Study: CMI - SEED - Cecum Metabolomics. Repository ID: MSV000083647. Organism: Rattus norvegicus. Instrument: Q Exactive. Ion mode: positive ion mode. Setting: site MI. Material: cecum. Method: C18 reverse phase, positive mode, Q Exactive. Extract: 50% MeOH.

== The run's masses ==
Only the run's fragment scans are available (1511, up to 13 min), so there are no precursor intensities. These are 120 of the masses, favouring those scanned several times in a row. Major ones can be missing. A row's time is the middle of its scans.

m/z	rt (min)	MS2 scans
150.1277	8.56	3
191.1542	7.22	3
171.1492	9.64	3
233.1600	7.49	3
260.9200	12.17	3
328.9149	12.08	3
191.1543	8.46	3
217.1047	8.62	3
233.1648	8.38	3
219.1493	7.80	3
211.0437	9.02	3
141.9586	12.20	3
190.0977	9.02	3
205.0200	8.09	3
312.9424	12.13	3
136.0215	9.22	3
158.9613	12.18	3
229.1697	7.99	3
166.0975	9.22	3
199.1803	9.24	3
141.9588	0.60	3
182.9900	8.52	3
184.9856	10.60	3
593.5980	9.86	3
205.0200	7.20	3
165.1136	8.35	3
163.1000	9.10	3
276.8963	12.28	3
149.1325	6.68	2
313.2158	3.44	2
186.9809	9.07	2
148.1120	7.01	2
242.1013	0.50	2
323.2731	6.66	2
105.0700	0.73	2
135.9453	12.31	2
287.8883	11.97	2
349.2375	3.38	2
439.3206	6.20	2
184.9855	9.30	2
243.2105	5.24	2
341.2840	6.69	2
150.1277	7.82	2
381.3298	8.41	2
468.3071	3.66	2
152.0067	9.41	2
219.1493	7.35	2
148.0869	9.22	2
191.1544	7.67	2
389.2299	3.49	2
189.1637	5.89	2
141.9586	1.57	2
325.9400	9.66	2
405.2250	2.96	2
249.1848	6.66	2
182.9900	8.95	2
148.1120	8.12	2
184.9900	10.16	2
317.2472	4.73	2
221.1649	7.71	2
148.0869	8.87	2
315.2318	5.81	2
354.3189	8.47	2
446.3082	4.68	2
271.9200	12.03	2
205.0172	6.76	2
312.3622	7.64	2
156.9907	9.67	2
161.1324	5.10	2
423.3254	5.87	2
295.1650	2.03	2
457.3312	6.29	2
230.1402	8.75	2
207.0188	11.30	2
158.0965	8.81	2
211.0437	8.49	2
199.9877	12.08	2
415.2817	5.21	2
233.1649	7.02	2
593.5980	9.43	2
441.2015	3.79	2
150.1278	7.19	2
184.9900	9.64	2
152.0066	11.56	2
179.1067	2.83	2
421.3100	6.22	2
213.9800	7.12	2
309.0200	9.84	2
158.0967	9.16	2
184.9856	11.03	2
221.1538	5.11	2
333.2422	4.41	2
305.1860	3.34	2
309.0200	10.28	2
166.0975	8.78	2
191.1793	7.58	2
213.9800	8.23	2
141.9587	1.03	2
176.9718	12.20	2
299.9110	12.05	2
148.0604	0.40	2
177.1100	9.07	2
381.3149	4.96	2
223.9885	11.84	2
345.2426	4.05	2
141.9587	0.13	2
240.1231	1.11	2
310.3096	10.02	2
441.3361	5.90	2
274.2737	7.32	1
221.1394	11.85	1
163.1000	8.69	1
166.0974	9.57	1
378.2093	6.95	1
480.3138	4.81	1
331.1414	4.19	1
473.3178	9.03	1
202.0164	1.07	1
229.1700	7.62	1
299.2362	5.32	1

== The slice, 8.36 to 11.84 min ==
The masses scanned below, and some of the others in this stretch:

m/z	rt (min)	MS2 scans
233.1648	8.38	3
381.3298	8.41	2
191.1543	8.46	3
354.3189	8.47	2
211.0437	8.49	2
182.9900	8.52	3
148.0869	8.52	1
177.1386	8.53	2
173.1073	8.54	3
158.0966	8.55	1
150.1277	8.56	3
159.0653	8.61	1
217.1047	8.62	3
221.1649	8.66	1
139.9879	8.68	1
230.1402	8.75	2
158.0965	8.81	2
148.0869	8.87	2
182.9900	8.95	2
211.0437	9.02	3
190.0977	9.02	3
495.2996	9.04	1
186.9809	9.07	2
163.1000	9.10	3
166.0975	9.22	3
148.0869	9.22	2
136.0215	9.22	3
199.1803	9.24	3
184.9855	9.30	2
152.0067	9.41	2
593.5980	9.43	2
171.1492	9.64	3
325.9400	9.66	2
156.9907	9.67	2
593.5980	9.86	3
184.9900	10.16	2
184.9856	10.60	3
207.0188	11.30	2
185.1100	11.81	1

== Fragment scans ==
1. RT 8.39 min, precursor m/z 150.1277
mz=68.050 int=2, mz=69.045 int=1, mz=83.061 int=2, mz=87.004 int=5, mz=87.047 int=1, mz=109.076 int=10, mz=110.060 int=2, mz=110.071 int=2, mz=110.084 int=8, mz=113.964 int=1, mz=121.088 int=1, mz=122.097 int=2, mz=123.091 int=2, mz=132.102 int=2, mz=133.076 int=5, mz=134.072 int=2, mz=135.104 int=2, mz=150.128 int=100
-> Ion formula C10H16N+; adduct and structure open.

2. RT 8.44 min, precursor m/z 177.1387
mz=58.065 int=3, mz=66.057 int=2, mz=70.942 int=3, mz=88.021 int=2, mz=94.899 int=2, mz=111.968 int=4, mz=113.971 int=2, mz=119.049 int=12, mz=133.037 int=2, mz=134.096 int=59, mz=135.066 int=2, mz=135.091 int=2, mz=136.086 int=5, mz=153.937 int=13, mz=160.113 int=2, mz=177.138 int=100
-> Best ion formula, uncertain: C11H17N2+.
Peak assignments:
m/z 177.138 C11H17N2+ precursor
m/z 135.091 C8H11N2+ (C3H6 lost)
m/z 134.096 C9H12N+ (C2H5N lost)
m/z 58.065 C3H8N+ (C8H9N lost)
Possible structures for C11H16N2 [M+H]+ (probability):
11% 1-(3-Methylphenyl)piperazine, Cc1cccc(N2CCNCC2)c1
89% other

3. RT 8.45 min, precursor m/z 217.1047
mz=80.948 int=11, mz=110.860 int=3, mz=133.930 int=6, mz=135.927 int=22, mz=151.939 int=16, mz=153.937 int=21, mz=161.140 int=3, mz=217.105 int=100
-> Reads as inorganic or metal-containing ion.

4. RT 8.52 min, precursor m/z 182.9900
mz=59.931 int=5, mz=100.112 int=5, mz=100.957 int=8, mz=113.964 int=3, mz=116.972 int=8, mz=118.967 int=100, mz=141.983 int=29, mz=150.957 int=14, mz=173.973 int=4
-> Reads as inorganic or metal-containing ion.

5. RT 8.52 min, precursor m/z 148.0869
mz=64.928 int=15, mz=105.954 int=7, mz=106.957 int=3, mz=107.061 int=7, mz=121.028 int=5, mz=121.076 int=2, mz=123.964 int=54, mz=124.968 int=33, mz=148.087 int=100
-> Best ion formula, uncertain: C8H10N3+.

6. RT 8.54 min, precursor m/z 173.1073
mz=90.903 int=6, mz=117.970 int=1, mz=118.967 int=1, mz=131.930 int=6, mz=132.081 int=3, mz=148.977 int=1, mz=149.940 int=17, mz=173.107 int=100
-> Reads as inorganic or metal-containing ion.

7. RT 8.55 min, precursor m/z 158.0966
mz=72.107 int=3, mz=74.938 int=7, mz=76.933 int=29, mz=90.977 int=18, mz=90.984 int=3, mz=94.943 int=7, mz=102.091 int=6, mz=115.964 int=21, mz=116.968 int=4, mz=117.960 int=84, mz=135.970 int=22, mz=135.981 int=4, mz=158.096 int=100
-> Reads as inorganic or metal-containing ion.

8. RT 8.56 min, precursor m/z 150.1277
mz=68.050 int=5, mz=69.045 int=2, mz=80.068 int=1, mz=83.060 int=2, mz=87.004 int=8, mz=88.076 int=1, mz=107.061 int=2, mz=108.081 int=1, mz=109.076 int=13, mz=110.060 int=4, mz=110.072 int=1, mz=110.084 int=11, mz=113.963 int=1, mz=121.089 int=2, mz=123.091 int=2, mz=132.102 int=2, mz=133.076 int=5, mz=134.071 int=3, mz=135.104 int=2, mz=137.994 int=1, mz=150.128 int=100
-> Ion formula C10H16N+; adduct and structure open.

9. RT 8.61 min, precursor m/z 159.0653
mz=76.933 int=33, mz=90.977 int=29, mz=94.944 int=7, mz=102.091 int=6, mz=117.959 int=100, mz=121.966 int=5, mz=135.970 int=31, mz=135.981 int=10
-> Reads as inorganic or metal-containing ion.

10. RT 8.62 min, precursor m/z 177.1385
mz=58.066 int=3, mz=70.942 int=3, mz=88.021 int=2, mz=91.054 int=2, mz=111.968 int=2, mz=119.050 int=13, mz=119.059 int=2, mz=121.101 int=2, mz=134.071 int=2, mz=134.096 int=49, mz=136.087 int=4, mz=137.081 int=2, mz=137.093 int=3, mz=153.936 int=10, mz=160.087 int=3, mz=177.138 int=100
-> Best ion formula, uncertain: C11H17N2+.
Peak assignments:
m/z 177.138 C11H17N2+ precursor
m/z 134.096 C9H12N+ (C2H5N lost)
m/z 121.101 C9H13+ (C2H4N2 lost)
m/z 58.066 C3H8N+ (C8H9N lost)
Possible structures for C11H16N2 [M+H]+ (probability):
11% 1-(3-Methylphenyl)piperazine, Cc1cccc(N2CCNCC2)c1
89% other

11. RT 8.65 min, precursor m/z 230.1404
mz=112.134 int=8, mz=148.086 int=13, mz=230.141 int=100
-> Best ion formula, uncertain: C12H16N5+. This scan alone may not settle the call.
Peak assignments:
m/z 230.141 C12H16N5+ precursor
m/z 148.086 C8H10N3+ (C4H6N2 lost)

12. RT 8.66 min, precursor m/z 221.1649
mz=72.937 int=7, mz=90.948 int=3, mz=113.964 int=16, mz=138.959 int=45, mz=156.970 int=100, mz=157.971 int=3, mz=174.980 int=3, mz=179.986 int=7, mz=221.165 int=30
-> Reads as inorganic or metal-containing ion.

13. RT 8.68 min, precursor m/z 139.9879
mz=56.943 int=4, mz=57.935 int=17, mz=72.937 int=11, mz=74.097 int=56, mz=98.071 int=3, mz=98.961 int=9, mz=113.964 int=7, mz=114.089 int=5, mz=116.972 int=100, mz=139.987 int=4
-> Reads as inorganic or metal-containing ion. This scan alone may not settle the call.

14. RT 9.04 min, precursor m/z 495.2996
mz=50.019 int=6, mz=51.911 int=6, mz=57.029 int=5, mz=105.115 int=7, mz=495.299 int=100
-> Ion formula C29H45NaO3P+; adduct and structure open. This ion alone may not settle the call.

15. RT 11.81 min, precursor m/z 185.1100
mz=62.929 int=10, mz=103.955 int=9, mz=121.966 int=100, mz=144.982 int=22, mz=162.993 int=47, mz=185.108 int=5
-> Reads as inorganic or metal-containing ion.

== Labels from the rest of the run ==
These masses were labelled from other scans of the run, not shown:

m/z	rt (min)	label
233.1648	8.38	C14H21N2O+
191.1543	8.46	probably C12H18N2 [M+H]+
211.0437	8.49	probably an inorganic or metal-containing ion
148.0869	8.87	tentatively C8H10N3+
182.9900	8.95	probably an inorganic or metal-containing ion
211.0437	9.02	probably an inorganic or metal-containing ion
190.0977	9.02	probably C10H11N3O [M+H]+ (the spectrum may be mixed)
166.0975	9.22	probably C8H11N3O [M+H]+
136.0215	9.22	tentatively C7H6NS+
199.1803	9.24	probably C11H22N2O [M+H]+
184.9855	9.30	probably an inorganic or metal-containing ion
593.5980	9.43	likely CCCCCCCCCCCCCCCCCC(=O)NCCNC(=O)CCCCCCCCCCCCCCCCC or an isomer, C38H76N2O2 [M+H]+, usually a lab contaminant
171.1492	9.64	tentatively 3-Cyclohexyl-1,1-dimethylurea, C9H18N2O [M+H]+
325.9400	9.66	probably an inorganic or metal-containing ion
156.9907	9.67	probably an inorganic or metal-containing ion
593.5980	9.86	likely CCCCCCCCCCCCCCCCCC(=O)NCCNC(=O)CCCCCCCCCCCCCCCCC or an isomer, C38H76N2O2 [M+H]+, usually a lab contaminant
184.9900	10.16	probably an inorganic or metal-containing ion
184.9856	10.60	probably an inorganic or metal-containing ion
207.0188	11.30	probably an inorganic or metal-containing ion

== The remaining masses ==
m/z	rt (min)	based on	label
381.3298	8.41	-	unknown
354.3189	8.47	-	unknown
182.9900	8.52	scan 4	probably an inorganic or metal-containing ion
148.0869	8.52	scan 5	tentatively C8H10N3+
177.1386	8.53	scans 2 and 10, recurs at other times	tentatively C11H17N2+ (perhaps background, or a peak's tail)
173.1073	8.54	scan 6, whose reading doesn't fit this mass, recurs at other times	unknown (perhaps background, or a peak's tail)
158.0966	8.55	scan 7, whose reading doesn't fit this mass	unknown
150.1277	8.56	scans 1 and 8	probably C10H16N+
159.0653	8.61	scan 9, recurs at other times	probably an inorganic or metal-containing ion (perhaps background, or a peak's tail)
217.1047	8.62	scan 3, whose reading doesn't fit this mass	unknown
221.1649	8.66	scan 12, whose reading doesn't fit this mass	unknown
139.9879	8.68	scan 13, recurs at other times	probably an inorganic or metal-containing ion (perhaps background, or a peak's tail)
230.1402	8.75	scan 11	tentatively C12H16N5+
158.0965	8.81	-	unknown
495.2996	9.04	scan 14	probably C29H45NaO3P+
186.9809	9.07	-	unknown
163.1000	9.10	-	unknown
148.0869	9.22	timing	probably [M+H-H2O]+ of the molecule that gives 166.0975 (C8H11N3O)
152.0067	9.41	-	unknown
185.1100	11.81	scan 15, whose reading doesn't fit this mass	unknown

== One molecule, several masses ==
- At 9.22 min, 2 masses probably come from one molecule, C8H11N3O: 166.0975 [M+H]+ and 148.0869 [M+H-H2O]+.